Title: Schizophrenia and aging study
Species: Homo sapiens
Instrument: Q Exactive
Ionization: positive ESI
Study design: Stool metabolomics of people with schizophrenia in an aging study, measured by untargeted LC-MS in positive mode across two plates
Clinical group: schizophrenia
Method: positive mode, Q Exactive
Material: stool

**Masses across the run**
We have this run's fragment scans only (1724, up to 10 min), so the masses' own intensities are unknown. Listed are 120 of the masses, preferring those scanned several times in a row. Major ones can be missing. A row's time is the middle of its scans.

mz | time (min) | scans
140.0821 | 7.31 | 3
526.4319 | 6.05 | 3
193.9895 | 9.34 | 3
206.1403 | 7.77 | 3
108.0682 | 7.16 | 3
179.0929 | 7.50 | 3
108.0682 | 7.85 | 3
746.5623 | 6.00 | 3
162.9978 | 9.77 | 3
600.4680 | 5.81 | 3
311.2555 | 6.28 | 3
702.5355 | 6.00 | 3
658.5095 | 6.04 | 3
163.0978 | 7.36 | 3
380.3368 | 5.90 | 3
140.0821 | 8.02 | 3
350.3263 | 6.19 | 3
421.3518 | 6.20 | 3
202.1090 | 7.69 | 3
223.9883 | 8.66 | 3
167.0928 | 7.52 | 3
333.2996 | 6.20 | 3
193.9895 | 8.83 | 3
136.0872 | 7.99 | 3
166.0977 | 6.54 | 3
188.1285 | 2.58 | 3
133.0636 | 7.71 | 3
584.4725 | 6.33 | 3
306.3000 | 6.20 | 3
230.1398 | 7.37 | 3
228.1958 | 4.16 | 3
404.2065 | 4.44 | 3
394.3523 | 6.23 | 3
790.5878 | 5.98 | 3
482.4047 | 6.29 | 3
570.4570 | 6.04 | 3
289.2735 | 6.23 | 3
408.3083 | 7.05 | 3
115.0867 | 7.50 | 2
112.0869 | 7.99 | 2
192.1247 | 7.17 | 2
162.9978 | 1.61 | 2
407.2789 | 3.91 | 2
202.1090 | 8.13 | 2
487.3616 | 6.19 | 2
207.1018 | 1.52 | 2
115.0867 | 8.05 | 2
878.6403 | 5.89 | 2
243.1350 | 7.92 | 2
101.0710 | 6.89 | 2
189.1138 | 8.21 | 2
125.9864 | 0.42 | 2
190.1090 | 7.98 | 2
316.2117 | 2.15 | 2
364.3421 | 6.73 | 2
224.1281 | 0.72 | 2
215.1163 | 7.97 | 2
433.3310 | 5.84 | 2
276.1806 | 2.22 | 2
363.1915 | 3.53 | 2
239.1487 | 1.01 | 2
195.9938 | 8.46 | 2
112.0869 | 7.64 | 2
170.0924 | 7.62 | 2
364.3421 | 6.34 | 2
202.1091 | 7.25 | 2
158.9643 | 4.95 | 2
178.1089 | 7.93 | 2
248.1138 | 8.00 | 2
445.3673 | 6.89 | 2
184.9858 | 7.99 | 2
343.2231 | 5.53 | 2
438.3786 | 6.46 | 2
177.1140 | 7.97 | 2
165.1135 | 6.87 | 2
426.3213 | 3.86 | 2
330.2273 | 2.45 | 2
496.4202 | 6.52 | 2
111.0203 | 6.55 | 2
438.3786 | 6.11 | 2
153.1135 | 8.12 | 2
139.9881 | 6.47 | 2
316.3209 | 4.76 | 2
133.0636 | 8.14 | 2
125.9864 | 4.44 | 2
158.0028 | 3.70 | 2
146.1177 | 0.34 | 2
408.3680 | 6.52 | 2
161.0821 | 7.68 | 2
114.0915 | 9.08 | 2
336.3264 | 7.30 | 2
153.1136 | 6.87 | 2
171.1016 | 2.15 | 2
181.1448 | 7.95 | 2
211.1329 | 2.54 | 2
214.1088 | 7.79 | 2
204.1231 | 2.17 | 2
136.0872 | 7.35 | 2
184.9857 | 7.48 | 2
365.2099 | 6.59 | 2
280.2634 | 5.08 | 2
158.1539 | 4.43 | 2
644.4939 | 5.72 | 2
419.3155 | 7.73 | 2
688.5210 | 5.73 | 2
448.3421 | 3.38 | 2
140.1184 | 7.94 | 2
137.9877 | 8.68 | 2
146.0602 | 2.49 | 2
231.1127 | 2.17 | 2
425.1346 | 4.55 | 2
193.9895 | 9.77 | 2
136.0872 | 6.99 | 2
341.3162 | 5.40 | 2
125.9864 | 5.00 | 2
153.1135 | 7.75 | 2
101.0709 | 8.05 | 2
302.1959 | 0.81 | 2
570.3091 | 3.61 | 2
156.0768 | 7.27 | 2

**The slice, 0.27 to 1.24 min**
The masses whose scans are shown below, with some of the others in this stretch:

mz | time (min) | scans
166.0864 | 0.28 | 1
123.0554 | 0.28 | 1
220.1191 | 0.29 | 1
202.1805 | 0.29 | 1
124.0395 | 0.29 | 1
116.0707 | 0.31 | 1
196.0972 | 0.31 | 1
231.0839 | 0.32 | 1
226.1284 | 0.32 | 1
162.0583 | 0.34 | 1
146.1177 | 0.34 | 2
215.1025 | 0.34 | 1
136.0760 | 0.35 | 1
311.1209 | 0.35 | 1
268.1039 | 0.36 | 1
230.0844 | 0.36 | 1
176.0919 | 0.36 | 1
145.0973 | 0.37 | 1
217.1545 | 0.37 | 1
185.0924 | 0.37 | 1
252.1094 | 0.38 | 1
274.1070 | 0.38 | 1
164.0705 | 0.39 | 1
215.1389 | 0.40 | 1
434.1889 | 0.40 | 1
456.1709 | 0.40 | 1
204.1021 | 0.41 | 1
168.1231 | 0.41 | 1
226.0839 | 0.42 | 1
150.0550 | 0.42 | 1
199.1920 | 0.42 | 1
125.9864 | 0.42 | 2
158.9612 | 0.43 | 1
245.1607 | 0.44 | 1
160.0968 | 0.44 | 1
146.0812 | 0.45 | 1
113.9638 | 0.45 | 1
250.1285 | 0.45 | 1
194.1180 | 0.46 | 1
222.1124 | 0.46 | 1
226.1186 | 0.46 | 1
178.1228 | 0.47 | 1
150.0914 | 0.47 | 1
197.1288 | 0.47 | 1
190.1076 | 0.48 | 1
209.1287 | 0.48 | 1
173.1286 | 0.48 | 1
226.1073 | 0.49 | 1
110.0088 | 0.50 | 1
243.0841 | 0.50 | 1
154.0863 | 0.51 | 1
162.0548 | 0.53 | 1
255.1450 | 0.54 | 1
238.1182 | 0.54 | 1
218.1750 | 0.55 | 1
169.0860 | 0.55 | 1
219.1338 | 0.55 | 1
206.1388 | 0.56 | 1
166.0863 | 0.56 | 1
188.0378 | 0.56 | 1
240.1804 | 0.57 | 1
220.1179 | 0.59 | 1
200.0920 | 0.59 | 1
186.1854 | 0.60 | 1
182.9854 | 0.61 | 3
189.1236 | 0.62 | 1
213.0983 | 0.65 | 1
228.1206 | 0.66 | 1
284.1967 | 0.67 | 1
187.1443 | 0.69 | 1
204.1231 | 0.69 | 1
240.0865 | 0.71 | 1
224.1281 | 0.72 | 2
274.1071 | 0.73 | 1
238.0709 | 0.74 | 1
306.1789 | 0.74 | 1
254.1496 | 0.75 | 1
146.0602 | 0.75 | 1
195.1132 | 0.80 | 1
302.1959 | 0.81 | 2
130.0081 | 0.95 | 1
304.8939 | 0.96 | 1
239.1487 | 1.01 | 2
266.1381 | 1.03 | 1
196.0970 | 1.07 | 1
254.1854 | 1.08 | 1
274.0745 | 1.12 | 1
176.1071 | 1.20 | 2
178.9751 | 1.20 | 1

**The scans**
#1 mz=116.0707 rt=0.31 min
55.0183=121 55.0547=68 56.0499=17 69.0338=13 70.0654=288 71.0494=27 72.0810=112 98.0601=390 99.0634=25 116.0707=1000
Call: Level 3: related to the [M+H]+ ion of 5-aminolevulinic acid, NCC(=O)CCC(=O)O, with -O (-15.9949 Da). So [M+H]+ of C5H9NO2. Treat the relationship as a lead only.
Peak formulas, by exact mass: 116.0707 = C5H10NO2+ (precursor) | 98.0601 = C5H8NO+ | 71.0494 = C4H7O+ | 70.0654 = C4H8N+ | 69.0338 = C4H5O+ | 56.0499 = C3H6N+ | 55.0547 = C4H7+ | 55.0183 = C3H3O+

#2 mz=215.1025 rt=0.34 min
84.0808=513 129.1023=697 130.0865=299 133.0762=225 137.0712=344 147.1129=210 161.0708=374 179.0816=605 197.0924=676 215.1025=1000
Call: Ion C9H15N2O4+, likely [M+H]+ of C9H14N2O4; structure open.
Peak formulas, by exact mass: 215.1025 = C9H15N2O4+ (precursor) | 197.0924 = C9H13N2O3+ | 179.0816 = C9H11N2O2+ | 161.0708 = C9H9N2O+ | 137.0712 = C7H9N2O+ | 133.0762 = C8H9N2+ | 130.0865 = C6H12NO2+ | 129.1023 = C6H13N2O+ | 84.0808 = C5H10N+
Chance of each structure for C9H14N2O4 [M+H]+: 1-(5-methylpyrazin-2-yl)butane-1,2,3,4-tetrol, Cc1cnc(C(O)C(O)C(O)CO)cn1 (6%) | 1-(6-methylpyrazin-2-yl)butane-1,2,3,4-tetrol, Cc1cncc(C(O)C(O)C(O)CO)n1 (4%) | other (90%)

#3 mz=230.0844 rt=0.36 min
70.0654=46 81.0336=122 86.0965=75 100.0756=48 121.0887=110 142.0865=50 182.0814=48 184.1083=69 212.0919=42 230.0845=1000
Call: Best ion formula, uncertain: C10H16NO3S+.
Peak formulas, by exact mass: 230.0845 = C10H16NO3S+ (precursor) | 182.0814 = C9H12NO3+ | 142.0865 = C7H12NO2+ | 121.0887 = C8H11N+• | 100.0756 = C5H10NO+ | 86.0965 = C5H12N+ | 81.0336 = C5H5O+ | 70.0654 = C4H8N+

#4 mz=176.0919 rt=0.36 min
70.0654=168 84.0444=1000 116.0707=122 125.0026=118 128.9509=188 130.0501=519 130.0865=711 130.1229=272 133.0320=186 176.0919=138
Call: Ion C7H14NO4+, likely [M+H]+ of C7H13NO4; structure open. Likely class: Carboxylic acids and derivatives.
Peak formulas, by exact mass: 176.0919 = C7H14NO4+ (precursor) | 130.0865 = C6H12NO2+ | 130.0501 = C5H8NO3+ | 116.0707 = C5H10NO2+ | 84.0444 = C4H6NO+ | 70.0654 = C4H8N+
Chance of each structure for C7H13NO4 [M+H]+: Poly(gamma-ethyl L-glutamate), CCOC(=O)CCC(N)C(=O)O (48%) | other (52%)

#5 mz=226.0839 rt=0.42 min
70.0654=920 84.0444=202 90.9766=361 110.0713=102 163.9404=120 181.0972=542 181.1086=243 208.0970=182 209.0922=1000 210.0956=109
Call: Best ion formula, uncertain: C12H13NNaO2+. This ion alone may not settle the call. Much of the strong signal is not assigned to this ion.

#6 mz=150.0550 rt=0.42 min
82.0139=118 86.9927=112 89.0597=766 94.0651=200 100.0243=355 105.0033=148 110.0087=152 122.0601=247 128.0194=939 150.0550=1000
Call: Best ion formula, uncertain: C8H8NO2+. Much of the strong signal is not assigned to this ion.

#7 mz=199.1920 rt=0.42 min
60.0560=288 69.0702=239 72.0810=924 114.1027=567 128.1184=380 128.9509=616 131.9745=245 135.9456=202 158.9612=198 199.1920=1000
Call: Ion C10H23N4+, likely [M+H]+ of C10H22N4; structure open. Likely class: Organonitrogen compounds.
Peak formulas, by exact mass: 199.1920 = C10H23N4+ (precursor) | 128.1184 = C6H14N3+ | 114.1027 = C5H12N3+ | 72.0810 = C4H10N+ | 69.0702 = C5H9+
Chance of each structure for C10H22N4 [M+H]+: 1-(4-aminobutyl)-2-(3-methylbut-2-enyl)guanidine, CC(C)=CCNC(=N)NCCCCN (31%) | other (69%)

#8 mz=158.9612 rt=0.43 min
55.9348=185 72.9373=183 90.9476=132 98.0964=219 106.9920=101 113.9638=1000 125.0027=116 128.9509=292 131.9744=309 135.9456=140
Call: Likely inorganic or metal-containing ion.

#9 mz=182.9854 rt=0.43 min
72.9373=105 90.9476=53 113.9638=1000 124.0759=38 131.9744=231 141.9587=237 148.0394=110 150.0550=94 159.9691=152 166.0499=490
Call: Likely inorganic or metal-containing ion.

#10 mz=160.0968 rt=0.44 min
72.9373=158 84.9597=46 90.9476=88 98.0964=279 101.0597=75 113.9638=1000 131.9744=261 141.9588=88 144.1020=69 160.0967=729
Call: Best ion formula, uncertain: C7H14NO3+.

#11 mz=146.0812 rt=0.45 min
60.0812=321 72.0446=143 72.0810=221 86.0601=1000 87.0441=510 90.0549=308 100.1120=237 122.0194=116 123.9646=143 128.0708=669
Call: Ion C6H12NO3+, likely [M+H]+ of C6H11NO3; structure open.
Peak formulas, by exact mass: 128.0708 = C6H10NO2+ | 90.0549 = C3H8NO2+ | 87.0441 = C4H7O2+ | 86.0601 = C4H8NO+ | 72.0810 = C4H10N+ | 72.0446 = C3H6NO+ | 60.0812 = C3H10N+
Chance of each structure for C6H11NO3 [M+H]+: 4-acetamidobutanoate, CC(=O)NCCCC(=O)O (7%) | N-butyrylglycine, CCCC(=O)NCC(=O)O (4%) | other (89%)

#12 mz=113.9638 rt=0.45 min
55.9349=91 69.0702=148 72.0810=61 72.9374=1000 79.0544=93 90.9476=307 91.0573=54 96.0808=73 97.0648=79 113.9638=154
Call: Probably not a sample metabolite as such: iron adduct ion, FeC2H4NO+.

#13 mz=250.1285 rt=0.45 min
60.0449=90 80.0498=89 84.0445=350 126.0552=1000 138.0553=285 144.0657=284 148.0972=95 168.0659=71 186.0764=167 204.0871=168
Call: [M+H]+ of C10H19NO6; best candidate, uncertain: CCOC1OC(CO)C(O)C(O)C1NC(C)=O. Likely class: Organooxygen compounds.
Peak formulas, by exact mass: 204.0871 = C8H14NO5+ | 186.0764 = C8H12NO4+ | 168.0659 = C8H10NO3+ | 148.0972 = C6H14NO3+ | 144.0657 = C6H10NO3+ | 138.0553 = C7H8NO2+ | 126.0552 = C6H8NO2+ | 84.0445 = C4H6NO+ | 80.0498 = C5H6N+ | 60.0449 = C2H6NO+
Chance of each structure for C10H19NO6 [M+H]+: CCOC1OC(CO)C(O)C(O)C1NC(C)=O (69%) | other (31%)

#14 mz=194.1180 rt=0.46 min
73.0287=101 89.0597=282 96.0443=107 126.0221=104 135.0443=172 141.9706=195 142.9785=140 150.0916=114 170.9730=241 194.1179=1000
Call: Ion C11H16NO2+, likely [M+H]+ of C11H15NO2; structure open. A better scan would help confirm this.
Peak formulas, by exact mass: 194.1179 = C11H16NO2+ (precursor) | 150.0916 = C9H12NO+ | 135.0443 = C8H7O2+ | 96.0443 = C5H6NO+ | 73.0287 = C3H5O2+

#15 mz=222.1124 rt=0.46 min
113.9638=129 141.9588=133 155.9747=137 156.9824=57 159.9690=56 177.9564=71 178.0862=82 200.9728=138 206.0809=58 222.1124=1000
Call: Composition C12H16NO3+; not identified further. A better scan would help confirm this.

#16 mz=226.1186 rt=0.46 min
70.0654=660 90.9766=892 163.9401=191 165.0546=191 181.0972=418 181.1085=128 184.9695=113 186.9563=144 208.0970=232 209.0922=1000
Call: Best ion formula, uncertain: C10H16N3O3+. Likely class: Carboxylic acids and derivatives.
Peak formulas, by exact mass: 209.0922 = C10H13N2O3+ | 181.0972 = C9H13N2O2+ | 165.0546 = C9H9O3+ | 70.0654 = C4H8N+

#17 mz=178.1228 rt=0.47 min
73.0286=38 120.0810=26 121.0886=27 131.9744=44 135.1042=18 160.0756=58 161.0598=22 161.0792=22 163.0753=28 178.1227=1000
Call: Composition C11H16NO+; not identified further. A better scan would help confirm this.

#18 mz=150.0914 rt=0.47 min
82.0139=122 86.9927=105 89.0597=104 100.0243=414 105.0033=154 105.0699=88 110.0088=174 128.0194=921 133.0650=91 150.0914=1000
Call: Best ion formula, uncertain: C9H12NO+. A better scan would help confirm this. Much of the strong signal is not assigned to this ion.

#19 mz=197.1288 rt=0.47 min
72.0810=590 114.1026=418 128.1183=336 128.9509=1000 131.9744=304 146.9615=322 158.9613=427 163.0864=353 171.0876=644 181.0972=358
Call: Best ion formula, uncertain: C10H17N2O2+. A better scan would help confirm this. Much of the strong signal is not assigned to this ion.

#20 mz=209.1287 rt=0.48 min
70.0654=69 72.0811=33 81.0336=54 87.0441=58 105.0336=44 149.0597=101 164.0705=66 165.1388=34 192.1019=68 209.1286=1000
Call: Best ion formula, uncertain: C11H17N2O2+.
Peak formulas, by exact mass: 209.1286 = C11H17N2O2+ (precursor) | 192.1019 = C11H14NO2+ | 165.1388 = C10H17N2+ | 164.0705 = C9H10NO2+ | 149.0597 = C9H9O2+ | 105.0336 = C7H5O+ | 87.0441 = C4H7O2+ | 81.0336 = C5H5O+ | 72.0811 = C4H10N+ | 70.0654 = C4H8N+

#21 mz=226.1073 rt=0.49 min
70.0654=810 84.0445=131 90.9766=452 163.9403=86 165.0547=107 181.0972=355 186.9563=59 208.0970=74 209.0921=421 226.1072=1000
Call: Composition C11H16NO4+; not identified further.

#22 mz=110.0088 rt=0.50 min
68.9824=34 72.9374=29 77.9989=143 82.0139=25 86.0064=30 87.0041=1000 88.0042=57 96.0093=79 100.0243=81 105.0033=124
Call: Probably not a sample metabolite as such: magnesium adduct ion, MgC3H4NO2+.

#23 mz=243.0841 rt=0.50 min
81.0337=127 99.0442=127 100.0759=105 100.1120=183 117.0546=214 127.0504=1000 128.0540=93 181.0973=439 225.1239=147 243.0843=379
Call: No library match. No confident formula. Small ions: 127.0504 C5H7N2O2+, 117.0546 C5H9O3+, 100.0759 C5H10NO+, 99.0442 C5H7O2+, 81.0337 C5H5O+.

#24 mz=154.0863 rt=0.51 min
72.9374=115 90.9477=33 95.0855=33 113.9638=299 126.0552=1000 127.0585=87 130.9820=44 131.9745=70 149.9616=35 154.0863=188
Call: Composition C8H12NO2+; not identified further.
Peak formulas, by exact mass: 154.0863 = C8H12NO2+ (precursor) | 126.0552 = C6H8NO2+

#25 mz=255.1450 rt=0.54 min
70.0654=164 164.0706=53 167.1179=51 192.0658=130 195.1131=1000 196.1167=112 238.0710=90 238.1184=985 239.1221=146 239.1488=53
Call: Composition C11H19N4O3+; not identified further.
Peak formulas, by exact mass: 238.1184 = C11H16N3O3+ | 195.1131 = C10H15N2O2+ | 167.1179 = C9H15N2O+ | 164.0706 = C9H10NO2+ | 70.0654 = C4H8N+

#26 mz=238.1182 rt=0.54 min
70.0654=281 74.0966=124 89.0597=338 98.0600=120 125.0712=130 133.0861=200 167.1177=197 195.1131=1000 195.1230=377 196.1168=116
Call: Composition C11H16N3O3+; not identified further.
Peak formulas, by exact mass: 195.1131 = C10H15N2O2+ | 167.1177 = C9H15N2O+ | 125.0712 = C6H9N2O+ | 98.0600 = C5H8NO+ | 74.0966 = C4H12N+ | 70.0654 = C4H8N+

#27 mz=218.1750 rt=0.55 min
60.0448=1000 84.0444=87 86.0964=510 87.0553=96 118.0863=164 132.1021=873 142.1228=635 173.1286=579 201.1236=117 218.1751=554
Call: Composition C11H24NO3+; not identified further.
Peak formulas, by exact mass: 218.1751 = C11H24NO3+ (precursor) | 142.1228 = C8H16NO+ | 132.1021 = C6H14NO2+ | 118.0863 = C5H12NO2+ | 86.0964 = C5H12N+ | 84.0444 = C4H6NO+ | 60.0448 = C2H6NO+

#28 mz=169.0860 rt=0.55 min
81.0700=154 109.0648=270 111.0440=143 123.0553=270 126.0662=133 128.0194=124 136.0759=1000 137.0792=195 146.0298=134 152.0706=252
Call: Ion C9H13O3+, likely [M+H]+ of C9H12O3; structure open. Much of the strong signal is not assigned to this ion.

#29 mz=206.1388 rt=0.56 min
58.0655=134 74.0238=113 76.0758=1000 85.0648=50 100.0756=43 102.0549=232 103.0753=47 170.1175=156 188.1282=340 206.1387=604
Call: Level 2: Dexpanthenol | C9H19NO4 | [M+H]+ | CC(C)(CO)C(O)C(=O)NCCCO. Class: Lipids and lipid-like molecules / Fatty Acyls.
Peak formulas, by exact mass: 206.1387 = C9H20NO4+ (precursor) | 188.1282 = C9H18NO3+ | 170.1175 = C9H16NO2+ | 103.0753 = C5H11O2+ (*C(O)C(C)(C)CO) | 102.0549 = C4H8NO2+ (*C(=O)NCCCO) | 85.0648 = C5H9O+ | 76.0758 = C3H10NO+ | 74.0238 = C2H4NO2+ | 58.0655 = C3H8N+

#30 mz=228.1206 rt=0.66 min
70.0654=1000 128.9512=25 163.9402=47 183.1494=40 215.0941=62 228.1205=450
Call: Composition C9H19NNaO4+; not identified further. This ion alone may not settle the call.
Peak formulas, by exact mass: 228.1205 = C9H19NNaO4+ (precursor) | 70.0654 = C4H8N+

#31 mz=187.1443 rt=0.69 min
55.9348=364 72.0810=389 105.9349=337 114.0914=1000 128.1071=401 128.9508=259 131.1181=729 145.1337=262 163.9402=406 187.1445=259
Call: Ion C9H19N2O2+, likely [M+H]+ of C9H18N2O2; structure open. Likely class: Carboxylic acids and derivatives.
Peak formulas, by exact mass: 187.1445 = C9H19N2O2+ (precursor) | 145.1337 = C7H17N2O+ | 131.1181 = C6H15N2O+ | 128.1071 = C7H14NO+ | 114.0914 = C6H12NO+ | 72.0810 = C4H10N+
Chance of each structure for C9H18N2O2 [M+H]+: N-(4-acetamidobutyl)propanamide, CCC(=O)NCCCCNC(C)=O (in silico) (21%) | other (79%)

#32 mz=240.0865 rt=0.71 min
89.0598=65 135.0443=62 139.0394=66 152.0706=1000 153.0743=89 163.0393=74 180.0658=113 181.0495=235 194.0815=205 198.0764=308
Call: Formula C11H13NO5, ion [M+H]+. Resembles N-Acetyl-3-hydroxy-L-tyrosine (CC(=O)NC(Cc1ccc(O)c(O)c1)C(=O)O) but not peak for peak; possibly an isomer. Belongs to Organic acids and derivatives > Carboxylic acids and derivatives.
Peak formulas, by exact mass: 198.0764 = C9H12NO4+ | 194.0815 = C10H12NO3+ | 181.0495 = C9H9O4+ | 180.0658 = C9H10NO3+ | 163.0393 = C9H7O3+ | 152.0706 = C8H10NO2+ | 139.0394 = C7H7O3+ | 135.0443 = C8H7O2+

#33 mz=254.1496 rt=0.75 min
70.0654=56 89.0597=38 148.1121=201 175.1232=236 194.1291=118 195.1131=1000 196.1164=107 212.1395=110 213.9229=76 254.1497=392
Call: Ion C12H20N3O3+, likely [M+H]+ of C12H19N3O3; structure open. Likely class: Carboxylic acids and derivatives.
Peak formulas, by exact mass: 254.1497 = C12H20N3O3+ (precursor) | 212.1395 = C10H18N3O2+ | 195.1131 = C10H15N2O2+ | 194.1291 = C10H16N3O+ | 175.1232 = C11H15N2+ | 148.1121 = C10H14N+ | 70.0654 = C4H8N+
Chance of each structure for C12H19N3O3 [M+H]+: CC(=O)NCCCC1NC(=O)C2CCCN2C1=O (in silico) (22%) | other (78%)

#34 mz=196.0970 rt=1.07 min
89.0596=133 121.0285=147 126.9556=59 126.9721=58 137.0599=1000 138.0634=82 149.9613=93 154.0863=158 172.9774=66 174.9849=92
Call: C10H13NO3, seen as [M+H]+; assigned to N-Acetyldopamine, CC(=O)NCCc1ccc(O)c(O)c1. Likely class: Phenols.
Peak formulas, by exact mass: 154.0863 = C8H12NO2+ | 137.0599 = C8H9O2+ (*CCc1ccc(O)c(O)c1) | 121.0285 = C7H5O2+ | 89.0596 = C4H9O2+
Chance of each structure for C10H13NO3 [M+H]+: N-Acetyldopamine, CC(=O)NCCc1ccc(O)c(O)c1 (96%) | other (4%)

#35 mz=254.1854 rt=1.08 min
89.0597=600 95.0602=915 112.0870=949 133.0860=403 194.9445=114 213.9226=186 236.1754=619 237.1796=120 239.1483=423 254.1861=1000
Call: Ion C13H24N3O2+, likely [M+H]+ of C13H23N3O2; structure open. Likely class: Fatty Acyls. A better scan would help confirm this.
Peak formulas, by exact mass: 254.1861 = C13H24N3O2+ (precursor) | 236.1754 = C13H22N3O+ | 112.0870 = C5H10N3+ | 95.0602 = C5H7N2+

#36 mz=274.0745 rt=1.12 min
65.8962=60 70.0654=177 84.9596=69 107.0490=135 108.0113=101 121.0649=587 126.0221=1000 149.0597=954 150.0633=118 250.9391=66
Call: Ion C11H16NO5S+, likely [M+H]+ of C11H15NO5S; structure open.
Peak formulas, by exact mass: 149.0597 = C9H9O2+ | 126.0221 = C2H8NO3S+ | 121.0649 = C8H9O+ | 108.0113 = C2H6NO2S+ | 107.0490 = C7H7O+ | 70.0654 = C4H8N+
Chance of each structure for C11H15NO5S [M+H]+: O=C(CCc1cccc(O)c1)NCCS(=O)(=O)O (in silico) (19%) | other (81%)

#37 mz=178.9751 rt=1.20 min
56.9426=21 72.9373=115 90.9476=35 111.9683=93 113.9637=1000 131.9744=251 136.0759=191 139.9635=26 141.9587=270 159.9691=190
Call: Likely inorganic or metal-containing ion.

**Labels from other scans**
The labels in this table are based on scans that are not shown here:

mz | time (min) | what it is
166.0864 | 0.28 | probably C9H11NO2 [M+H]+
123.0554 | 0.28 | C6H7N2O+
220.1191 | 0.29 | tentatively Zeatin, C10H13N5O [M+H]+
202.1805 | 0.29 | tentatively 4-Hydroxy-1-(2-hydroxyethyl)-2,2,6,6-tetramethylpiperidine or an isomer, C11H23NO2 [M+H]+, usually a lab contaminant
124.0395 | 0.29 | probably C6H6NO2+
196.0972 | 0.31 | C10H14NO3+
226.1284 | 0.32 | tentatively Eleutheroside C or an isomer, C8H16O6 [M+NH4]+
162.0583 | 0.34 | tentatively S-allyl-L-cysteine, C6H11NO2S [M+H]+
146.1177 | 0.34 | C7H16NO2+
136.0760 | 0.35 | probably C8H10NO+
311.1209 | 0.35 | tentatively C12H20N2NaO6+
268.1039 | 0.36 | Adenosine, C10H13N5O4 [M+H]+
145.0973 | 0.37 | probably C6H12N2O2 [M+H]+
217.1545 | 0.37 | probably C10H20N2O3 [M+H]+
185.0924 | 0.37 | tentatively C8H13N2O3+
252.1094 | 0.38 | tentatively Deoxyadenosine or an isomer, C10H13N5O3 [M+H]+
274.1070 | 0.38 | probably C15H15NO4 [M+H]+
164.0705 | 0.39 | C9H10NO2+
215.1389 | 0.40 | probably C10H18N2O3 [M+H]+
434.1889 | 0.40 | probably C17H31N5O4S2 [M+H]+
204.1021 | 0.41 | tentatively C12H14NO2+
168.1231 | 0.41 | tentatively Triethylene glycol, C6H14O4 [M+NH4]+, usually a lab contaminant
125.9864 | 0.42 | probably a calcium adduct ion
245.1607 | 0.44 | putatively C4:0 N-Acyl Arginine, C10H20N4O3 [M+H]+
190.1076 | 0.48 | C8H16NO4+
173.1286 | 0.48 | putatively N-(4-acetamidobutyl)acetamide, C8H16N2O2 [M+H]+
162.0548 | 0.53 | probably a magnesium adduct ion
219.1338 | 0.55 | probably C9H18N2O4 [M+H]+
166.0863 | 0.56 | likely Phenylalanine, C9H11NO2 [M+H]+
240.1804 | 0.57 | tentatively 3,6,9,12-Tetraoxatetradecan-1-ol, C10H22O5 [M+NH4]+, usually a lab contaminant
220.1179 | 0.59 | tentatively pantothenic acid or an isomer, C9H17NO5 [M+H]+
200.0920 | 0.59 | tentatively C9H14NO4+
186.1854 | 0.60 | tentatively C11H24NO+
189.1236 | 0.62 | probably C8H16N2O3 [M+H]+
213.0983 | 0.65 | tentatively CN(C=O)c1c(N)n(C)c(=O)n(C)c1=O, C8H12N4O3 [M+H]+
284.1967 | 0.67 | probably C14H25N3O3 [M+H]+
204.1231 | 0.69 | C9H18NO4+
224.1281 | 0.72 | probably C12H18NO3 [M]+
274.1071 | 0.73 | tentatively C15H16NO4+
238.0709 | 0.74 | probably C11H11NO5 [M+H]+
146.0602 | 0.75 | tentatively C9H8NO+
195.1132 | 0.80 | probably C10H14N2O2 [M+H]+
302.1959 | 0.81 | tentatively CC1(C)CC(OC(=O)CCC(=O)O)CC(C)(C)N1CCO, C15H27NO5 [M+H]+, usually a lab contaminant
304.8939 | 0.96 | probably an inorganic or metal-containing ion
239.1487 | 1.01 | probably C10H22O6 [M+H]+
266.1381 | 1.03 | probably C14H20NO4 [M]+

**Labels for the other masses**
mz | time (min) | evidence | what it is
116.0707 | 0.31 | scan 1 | probably C5H9NO2 [M+H]+
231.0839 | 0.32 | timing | probably [M+Na]+ of the molecule that gives 226.1284 (tentatively Eleutheroside C or an isomer)
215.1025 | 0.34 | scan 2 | probably C9H14N2O4 [M+H]+
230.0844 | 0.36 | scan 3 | tentatively C10H16NO3S+
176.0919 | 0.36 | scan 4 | probably C7H13NO4 [M+H]+
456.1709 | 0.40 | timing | probably [M+Na]+ of the molecule that gives 434.1889 (C17H31N5O4S2)
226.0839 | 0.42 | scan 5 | tentatively C12H13NNaO2+ (the spectrum may be mixed)
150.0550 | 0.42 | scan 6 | tentatively C8H8NO2+ (the spectrum may be mixed)
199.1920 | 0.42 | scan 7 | probably C10H22N4 [M+H]+
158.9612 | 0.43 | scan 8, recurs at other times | probably an inorganic or metal-containing ion (perhaps background, or a peak's tail)
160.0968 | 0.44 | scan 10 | tentatively C7H14NO3+
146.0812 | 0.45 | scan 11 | probably C6H11NO3 [M+H]+
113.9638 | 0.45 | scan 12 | probably an iron adduct ion
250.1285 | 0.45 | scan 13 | tentatively CCOC1OC(CO)C(O)C(O)C1NC(C)=O, C10H19NO6 [M+H]+
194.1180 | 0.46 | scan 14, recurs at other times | probably C11H15NO2 [M+H]+ (perhaps background, or a peak's tail)
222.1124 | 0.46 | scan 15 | probably C12H16NO3+
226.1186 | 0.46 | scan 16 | tentatively C10H16N3O3+
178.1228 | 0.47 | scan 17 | probably C11H16NO+
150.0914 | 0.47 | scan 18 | tentatively C9H12NO+ (the spectrum may be mixed)
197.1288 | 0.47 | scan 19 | tentatively C10H17N2O2+ (the spectrum may be mixed)
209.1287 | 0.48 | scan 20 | tentatively C11H17N2O2+
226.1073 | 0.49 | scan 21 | probably C11H16NO4+
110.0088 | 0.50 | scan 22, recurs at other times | probably a magnesium adduct ion (perhaps background, or a peak's tail)
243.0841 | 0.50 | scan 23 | no label
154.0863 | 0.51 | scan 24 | C8H12NO2+
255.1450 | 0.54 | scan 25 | C11H19N4O3+
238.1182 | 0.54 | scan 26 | C11H16N3O3+
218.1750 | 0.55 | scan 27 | C11H24NO3+
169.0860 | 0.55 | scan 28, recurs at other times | probably C9H12O3 [M+H]+ (the spectrum may be mixed) (perhaps background, or a peak's tail)
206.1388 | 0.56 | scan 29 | putatively Dexpanthenol, C9H19NO4 [M+H]+
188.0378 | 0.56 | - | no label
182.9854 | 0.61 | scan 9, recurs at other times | probably an inorganic or metal-containing ion (perhaps background, or a peak's tail)
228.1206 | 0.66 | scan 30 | probably C9H19NNaO4+
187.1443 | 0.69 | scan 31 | probably C9H18N2O2 [M+H]+
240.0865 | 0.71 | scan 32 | tentatively N-Acetyl-3-hydroxy-L-tyrosine or an isomer, C11H13NO5 [M+H]+
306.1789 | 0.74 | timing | probably [M+Na]+ of the molecule that gives 284.1967 (C14H25N3O3)
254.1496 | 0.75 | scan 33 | probably C12H19N3O3 [M+H]+
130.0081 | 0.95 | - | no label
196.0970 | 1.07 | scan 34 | N-Acetyldopamine, C10H13NO3 [M+H]+
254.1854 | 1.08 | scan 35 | probably C13H23N3O2 [M+H]+
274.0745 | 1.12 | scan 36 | probably C11H15NO5S [M+H]+
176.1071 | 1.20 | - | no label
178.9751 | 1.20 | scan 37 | probably an inorganic or metal-containing ion

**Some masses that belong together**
- At 0.32 min, 2 masses probably come from one molecule, tentatively Eleutheroside C or an isomer (C8H16O6): 226.1284 [M+NH4]+ and 231.0839 [M+Na]+.
- At 0.40 min, 2 masses probably come from one molecule, C17H31N5O4S2: 434.1889 [M+H]+ and 456.1709 [M+Na]+.
- At 0.67 min, 2 masses probably come from one molecule, C14H25N3O3: 284.1967 [M+H]+ and 306.1789 [M+Na]+.